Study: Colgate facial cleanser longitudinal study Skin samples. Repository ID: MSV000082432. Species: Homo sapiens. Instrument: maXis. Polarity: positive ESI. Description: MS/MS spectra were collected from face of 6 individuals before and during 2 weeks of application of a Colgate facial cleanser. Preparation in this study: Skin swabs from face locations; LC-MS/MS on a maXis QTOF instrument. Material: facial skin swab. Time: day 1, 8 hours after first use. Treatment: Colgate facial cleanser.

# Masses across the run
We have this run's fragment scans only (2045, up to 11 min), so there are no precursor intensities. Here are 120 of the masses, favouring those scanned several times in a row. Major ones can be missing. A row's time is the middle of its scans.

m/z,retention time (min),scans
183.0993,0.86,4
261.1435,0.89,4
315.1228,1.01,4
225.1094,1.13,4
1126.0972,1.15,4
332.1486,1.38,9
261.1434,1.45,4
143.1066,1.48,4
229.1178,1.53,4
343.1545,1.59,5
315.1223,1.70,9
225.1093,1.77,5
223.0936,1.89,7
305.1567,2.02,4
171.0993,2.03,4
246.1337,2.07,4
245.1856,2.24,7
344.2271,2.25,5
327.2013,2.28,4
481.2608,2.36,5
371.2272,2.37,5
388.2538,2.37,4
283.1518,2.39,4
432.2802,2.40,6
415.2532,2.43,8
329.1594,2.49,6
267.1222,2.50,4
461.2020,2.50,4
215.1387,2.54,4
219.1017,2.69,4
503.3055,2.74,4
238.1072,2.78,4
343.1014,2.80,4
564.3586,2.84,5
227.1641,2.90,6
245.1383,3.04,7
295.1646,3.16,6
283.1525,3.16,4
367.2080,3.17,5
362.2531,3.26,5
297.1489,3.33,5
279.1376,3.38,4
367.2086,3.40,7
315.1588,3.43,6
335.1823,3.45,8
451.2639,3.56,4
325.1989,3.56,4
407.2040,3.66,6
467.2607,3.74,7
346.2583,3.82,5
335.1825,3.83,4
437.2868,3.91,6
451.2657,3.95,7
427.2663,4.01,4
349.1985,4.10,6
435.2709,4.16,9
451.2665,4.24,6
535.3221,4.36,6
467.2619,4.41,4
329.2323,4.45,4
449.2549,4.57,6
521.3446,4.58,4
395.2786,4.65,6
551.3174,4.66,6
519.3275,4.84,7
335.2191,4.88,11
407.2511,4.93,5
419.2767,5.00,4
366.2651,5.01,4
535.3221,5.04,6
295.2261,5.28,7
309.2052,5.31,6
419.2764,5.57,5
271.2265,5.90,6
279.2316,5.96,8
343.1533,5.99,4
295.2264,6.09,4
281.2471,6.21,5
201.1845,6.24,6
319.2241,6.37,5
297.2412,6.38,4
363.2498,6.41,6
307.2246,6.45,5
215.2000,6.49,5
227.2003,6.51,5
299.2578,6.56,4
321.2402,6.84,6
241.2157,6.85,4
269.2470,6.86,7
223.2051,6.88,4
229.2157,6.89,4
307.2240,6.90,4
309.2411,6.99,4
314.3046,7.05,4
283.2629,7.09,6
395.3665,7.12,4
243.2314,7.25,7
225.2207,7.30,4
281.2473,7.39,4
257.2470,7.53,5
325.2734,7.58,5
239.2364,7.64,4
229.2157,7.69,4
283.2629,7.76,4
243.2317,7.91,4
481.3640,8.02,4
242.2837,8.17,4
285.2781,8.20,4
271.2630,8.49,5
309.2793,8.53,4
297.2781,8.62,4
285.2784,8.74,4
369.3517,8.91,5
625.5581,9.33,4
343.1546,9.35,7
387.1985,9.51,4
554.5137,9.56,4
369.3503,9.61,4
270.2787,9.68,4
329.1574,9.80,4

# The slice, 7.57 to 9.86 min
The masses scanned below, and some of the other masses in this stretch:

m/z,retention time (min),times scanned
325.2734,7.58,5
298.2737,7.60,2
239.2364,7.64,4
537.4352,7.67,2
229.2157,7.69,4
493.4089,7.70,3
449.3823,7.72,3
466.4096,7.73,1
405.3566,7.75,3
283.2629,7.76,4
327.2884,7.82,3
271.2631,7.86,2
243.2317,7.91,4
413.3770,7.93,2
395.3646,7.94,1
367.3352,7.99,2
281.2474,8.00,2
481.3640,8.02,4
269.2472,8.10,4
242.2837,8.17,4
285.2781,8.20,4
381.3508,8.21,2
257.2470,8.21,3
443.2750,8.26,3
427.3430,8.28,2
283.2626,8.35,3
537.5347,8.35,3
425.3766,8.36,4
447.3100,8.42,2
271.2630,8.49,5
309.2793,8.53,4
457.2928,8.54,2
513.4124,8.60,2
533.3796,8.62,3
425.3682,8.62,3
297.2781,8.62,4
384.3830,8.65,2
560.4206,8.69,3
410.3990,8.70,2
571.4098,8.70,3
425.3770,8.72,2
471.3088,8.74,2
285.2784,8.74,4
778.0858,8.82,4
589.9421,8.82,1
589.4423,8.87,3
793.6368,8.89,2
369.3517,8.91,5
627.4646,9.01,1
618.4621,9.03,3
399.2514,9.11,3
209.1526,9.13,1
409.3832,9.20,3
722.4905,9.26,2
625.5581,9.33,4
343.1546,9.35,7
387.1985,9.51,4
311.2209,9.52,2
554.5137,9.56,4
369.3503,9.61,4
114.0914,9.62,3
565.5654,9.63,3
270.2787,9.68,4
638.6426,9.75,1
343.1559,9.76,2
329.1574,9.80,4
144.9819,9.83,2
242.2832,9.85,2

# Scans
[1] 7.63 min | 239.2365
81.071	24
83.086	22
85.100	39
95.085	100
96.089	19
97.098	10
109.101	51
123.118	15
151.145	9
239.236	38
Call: The ion is C16H31O+. Estimated probability 1.00.
Fragment ions: m/z 81.071 C6H9+; m/z 83.086 C6H11+; m/z 85.100 C6H13+; m/z 95.085 C7H11+; m/z 109.101 C8H13+; m/z 123.118 C9H15+; m/z 239.236 C16H31O+ (precursor)

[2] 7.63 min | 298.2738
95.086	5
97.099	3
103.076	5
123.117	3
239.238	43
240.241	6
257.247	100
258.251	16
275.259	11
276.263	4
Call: The ion is C18H36NO2+. Estimated probability 0.95.
Fragment ions: m/z 95.086 C7H11+; m/z 103.076 C5H11O2+; m/z 239.238 C16H31O+; m/z 257.247 C16H33O2+

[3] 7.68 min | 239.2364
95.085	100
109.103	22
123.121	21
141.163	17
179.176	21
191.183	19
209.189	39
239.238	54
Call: The ion is C16H31O+. Estimated probability 0.95.
Fragment ions: m/z 95.085 C7H11+; m/z 141.163 C10H21+; m/z 209.189 C14H25O+; m/z 239.238 C16H31O+ (precursor)

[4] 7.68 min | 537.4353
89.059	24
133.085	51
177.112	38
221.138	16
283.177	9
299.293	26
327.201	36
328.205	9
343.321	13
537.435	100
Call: Likely formula C29H60O8 ([M+H]+, ion C29H61O8+). Estimated probability 0.96. Class: Organooxygen compounds.
Fragment ions: m/z 283.177 C12H27O7+; m/z 299.293 C19H39O2+; m/z 327.201 C14H31O8+; m/z 343.321 C21H43O3+; m/z 537.435 C29H61O8+ (precursor)
Ranked candidates for C29H60O8 [M+H]+: 0.29 CCCCCCCCCCCCCCCOCCOCCOCCOCCOCCOCCOCCO; 0.71 something else

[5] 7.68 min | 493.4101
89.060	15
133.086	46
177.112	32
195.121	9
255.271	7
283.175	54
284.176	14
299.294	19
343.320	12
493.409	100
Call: Likely formula C27H56O7 ([M+H]+, ion C27H57O7+). Estimated probability 0.99. Class: Organooxygen compounds.
Fragment ions: m/z 283.175 C12H27O7+; m/z 299.294 C19H39O2+; m/z 343.320 C21H43O3+; m/z 493.409 C27H57O7+ (precursor)
Ranked candidates for C27H56O7 [M+H]+: 0.45 CCCCCCCCCCCCCCCOCCOCCOCCOCCOCCOCCO; 0.04 CC(C)CCCC(C)CCCC(C)CCOCCOCCOCCOCCOCCOCCO; 0.51 something else

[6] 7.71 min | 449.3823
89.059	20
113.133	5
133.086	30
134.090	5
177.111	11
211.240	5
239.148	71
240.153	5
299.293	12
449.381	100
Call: The ion is C25H53O6+. Estimated probability 0.99.
Fragment ions: m/z 113.133 C8H17+; m/z 211.240 C15H31+; m/z 239.148 C10H23O6+; m/z 299.293 C19H39O2+; m/z 449.381 C25H53O6+ (precursor)

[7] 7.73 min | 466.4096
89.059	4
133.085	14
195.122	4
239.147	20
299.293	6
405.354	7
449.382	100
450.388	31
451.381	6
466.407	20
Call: [M+NH4]+ of C25H52O6; a weak lead is CCCCCCCCCCCCCCCOCCOCCOCCOCCOCCO or something close to it. Estimated probability 0.56. Class: Organooxygen compounds.
Fragment ions: m/z 239.147 C10H23O6+; m/z 405.354 C23H49O5+; m/z 449.382 C25H53O6+; m/z 466.407 C25H56NO6+ (precursor)

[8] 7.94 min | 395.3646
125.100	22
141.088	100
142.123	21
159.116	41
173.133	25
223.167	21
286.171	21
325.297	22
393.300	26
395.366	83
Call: Ion formula probably C29H47+. Another ion of the same compound would help confirm this. Some main peaks are unassigned, so the spectrum may be mixed.

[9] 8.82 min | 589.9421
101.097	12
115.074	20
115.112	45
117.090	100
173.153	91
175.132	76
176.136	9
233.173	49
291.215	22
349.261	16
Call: Low-mass fragments fit 101.097 C6H13O+. Formula: undetermined. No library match.

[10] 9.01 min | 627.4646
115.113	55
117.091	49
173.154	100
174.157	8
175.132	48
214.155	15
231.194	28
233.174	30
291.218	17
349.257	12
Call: Ion formula probably C32H67O11+. Estimated probability 0.59.
Fragment ions: m/z 115.113 C7H15O+; m/z 117.091 C6H13O2+; m/z 173.154 C10H21O2+; m/z 175.132 C9H19O3+; m/z 231.194 C13H27O3+; m/z 233.174 C12H25O4+; m/z 291.218 C15H31O5+; m/z 349.257 C18H37O6+

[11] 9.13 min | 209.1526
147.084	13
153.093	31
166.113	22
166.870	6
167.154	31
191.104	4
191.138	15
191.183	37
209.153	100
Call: Ion formula probably C13H21O2+. Some main peaks are unassigned, so the spectrum may be mixed.

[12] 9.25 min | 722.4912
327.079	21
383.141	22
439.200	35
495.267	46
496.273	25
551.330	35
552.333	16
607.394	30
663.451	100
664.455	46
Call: Ion formula probably C44H69NO5P+. Estimated probability 0.58.
Fragment ions: m/z 439.200 C26H32O4P+; m/z 495.267 C30H40O4P+; m/z 551.330 C34H48O4P+; m/z 663.451 C42H64O4P+

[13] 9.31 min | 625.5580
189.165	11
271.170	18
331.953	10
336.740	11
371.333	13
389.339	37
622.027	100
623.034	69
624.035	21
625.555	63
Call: Formula: undetermined. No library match.

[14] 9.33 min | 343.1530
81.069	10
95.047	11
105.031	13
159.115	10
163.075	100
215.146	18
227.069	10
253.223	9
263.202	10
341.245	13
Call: Tentatively Di(propylene glycol) dibenzoate, CC(COCC(C)OC(=O)c1ccccc1)OC(=O)c1ccccc1 (C20H22O5, [M+H]+). This scan alone may not settle the call. Estimated probability 0.65.
Fragment ions: m/z 81.069 C6H9+; m/z 163.075 C10H11O2+; m/z 227.069 C14H11O3+
Ranked candidates for C20H22O5 [M+H]+: 0.65 Di(propylene glycol) dibenzoate, CC(COCC(C)OC(=O)c1ccccc1)OC(=O)c1ccccc1; 0.35 something else

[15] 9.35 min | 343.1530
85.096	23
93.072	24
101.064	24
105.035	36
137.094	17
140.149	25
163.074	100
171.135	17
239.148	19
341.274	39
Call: Tentatively Di(propylene glycol) dibenzoate, CC(COCC(C)OC(=O)c1ccccc1)OC(=O)c1ccccc1 (C20H22O5, [M+H]+). Some main peaks are unassigned, so the spectrum may be mixed.

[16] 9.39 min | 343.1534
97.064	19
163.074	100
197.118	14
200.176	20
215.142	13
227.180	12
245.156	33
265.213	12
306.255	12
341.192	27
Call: Ion formula probably C20H23O5+. Estimated probability 0.68.
Fragment ions: m/z 97.064 C6H9O+; m/z 163.074 C10H11O2+; m/z 197.118 C11H17O3+; m/z 215.142 C15H19O+; m/z 227.180 C17H23+
Ranked candidates for C20H22O5 [M+H]+: 0.18 Di(propylene glycol) dibenzoate, CC(COCC(C)OC(=O)c1ccccc1)OC(=O)c1ccccc1; 0.82 something else

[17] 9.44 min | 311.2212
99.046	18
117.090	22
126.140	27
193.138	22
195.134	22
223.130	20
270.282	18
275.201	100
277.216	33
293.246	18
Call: Ion formula probably C18H31O4+.

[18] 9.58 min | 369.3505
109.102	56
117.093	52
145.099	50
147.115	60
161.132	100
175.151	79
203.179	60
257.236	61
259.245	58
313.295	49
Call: Low-mass fragments fit 109.102 C8H13+. Formula: undetermined. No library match.

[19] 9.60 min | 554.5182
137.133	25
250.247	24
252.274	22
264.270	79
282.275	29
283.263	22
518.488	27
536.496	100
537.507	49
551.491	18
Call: The ion is C34H68NO4+. This scan alone may not settle the call.

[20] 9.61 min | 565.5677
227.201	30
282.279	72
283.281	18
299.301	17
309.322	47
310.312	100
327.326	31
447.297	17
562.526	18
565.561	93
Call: The ion is C36H73N2O2+. This scan alone may not settle the call.

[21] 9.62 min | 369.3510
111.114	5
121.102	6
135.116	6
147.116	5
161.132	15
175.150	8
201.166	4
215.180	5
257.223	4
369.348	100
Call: The ion is C27H45+.

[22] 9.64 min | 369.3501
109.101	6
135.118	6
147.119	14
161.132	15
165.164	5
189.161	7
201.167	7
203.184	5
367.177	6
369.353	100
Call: [M+H-H2O]+ of C27H46O; a weak lead is Cholesterol, CC(C)CCCC(C)C1CCC2C3CC=C4CC(O)CCC4(C)C3CCC12C or something close to it.

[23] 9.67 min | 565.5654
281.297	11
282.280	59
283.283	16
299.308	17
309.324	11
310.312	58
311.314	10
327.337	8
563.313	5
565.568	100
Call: Ion formula probably C36H73N2O2+. Estimated probability 0.59.
Fragment ions: m/z 281.297 C18H37N2+; m/z 282.280 C18H36NO+; m/z 299.308 C18H39N2O+; m/z 309.324 C20H41N2+; m/z 310.312 C20H40NO+; m/z 327.337 C20H43N2O+; m/z 565.568 C36H73N2O2+ (precursor)
Ranked candidates for C36H72N2O2 [M+H]+: 0.29 N-[2-(hexadecanoylamino)ethyl]octadecanamide, CCCCCCCCCCCCCCCCCC(=O)NCCNC(=O)CCCCCCCCCCCCCCC; 0.07 N-[4-(hexadecanoylamino)butyl]hexadecanamide, CCCCCCCCCCCCCCCC(=O)NCCCCNC(=O)CCCCCCCCCCCCCCC; 0.64 something else

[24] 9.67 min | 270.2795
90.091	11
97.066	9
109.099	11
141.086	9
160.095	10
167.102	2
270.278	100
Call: Ion formula probably C17H36NO+. This scan alone may not settle the call.

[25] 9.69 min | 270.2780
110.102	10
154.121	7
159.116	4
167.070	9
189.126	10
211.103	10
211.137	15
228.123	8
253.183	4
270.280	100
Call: Ion formula probably C17H36NO+. This scan alone may not settle the call.

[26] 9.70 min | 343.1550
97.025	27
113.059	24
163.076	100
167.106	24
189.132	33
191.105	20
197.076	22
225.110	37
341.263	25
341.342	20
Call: The ion is C20H23O5+. This scan alone may not settle the call. Some main peaks are unassigned, so the spectrum may be mixed.

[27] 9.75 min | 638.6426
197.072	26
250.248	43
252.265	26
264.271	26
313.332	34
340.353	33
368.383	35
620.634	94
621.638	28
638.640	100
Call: Probably Cer 41:0;O2, C41H83NO3, as [M+H]+.

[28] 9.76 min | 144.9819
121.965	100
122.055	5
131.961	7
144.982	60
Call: Ion formula probably C2H7ClO3P+. This scan alone may not settle the call. Some main peaks are unassigned, so the spectrum may be mixed.

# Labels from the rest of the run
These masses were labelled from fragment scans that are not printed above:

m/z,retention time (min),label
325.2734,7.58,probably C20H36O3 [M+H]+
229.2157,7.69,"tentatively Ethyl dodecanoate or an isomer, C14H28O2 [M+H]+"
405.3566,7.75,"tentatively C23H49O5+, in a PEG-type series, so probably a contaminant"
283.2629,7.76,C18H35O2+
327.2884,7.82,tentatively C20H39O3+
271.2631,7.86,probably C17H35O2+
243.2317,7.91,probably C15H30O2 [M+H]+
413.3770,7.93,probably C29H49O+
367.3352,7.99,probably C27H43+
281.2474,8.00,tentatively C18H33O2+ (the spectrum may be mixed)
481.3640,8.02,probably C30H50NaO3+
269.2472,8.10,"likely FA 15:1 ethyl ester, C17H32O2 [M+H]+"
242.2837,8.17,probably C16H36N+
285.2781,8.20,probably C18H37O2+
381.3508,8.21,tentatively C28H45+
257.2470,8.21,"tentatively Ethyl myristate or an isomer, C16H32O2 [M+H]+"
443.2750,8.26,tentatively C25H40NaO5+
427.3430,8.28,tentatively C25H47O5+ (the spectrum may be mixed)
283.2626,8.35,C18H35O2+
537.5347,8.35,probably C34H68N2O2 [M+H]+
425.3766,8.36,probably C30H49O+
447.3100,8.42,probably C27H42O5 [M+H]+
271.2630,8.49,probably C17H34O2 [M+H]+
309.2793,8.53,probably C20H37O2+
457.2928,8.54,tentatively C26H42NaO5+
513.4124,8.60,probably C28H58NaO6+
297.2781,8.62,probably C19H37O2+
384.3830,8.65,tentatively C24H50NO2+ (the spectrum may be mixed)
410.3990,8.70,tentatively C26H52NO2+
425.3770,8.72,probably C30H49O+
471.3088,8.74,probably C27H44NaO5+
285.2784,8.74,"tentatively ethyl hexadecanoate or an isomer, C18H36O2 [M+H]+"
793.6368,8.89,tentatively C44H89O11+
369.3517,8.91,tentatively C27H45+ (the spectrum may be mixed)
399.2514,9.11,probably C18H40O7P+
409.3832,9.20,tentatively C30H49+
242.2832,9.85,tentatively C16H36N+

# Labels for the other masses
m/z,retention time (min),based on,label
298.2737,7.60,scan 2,C18H36NO2+
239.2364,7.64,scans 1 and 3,C16H31O+
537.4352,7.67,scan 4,"probably C29H60O8 [M+H]+, in a PEG-type series, so probably a contaminant"
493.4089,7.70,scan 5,"probably C27H56O7 [M+H]+, in a PEG-type series, so probably a contaminant"
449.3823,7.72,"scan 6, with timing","probably [M+H]+ of the molecule that gives 466.4096 (tentatively CCCCCCCCCCCCCCCOCCOCCOCCOCCOCCO or an isomer), usually a lab contaminant"
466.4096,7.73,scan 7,"tentatively CCCCCCCCCCCCCCCOCCOCCOCCOCCOCCO or an isomer, C25H52O6 [M+NH4]+, usually a lab contaminant"
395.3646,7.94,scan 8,tentatively C29H47+ (the spectrum may be mixed)
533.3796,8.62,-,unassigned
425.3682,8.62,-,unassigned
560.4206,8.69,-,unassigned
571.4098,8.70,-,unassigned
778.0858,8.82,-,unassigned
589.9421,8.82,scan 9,unassigned
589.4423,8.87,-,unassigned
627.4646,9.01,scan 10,tentatively C32H67O11+
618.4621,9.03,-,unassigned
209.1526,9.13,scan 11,tentatively C13H21O2+ (the spectrum may be mixed)
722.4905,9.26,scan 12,tentatively C44H69NO5P+
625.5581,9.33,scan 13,unassigned
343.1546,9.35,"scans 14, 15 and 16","tentatively Di(propylene glycol) dibenzoate, C20H22O5 [M+H]+, usually a lab contaminant"
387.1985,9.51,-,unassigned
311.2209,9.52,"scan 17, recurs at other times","tentatively C18H31O4+ (perhaps background, or a peak's tail)"
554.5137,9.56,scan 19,probably C34H68NO4+
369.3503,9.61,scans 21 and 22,"tentatively Cholesterol or an isomer, C27H46O [M+H-H2O]+"
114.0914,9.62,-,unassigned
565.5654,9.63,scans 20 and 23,probably C36H73N2O2+
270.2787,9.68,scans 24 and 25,tentatively C17H36NO+
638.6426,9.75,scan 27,"likely Cer 41:0;O2, C41H83NO3 [M+H]+"
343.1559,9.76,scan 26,probably C20H23O5+ (the spectrum may be mixed)
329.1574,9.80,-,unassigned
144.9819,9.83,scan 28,tentatively C2H7ClO3P+ (the spectrum may be mixed)

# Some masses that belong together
- At 7.73 min, 2 masses probably come from one molecule, tentatively CCCCCCCCCCCCCCCOCCOCCOCCOCCOCCO or an isomer (C25H52O6), usually a lab contaminant: 466.4096 [M+NH4]+ and 449.3823 [M+H]+.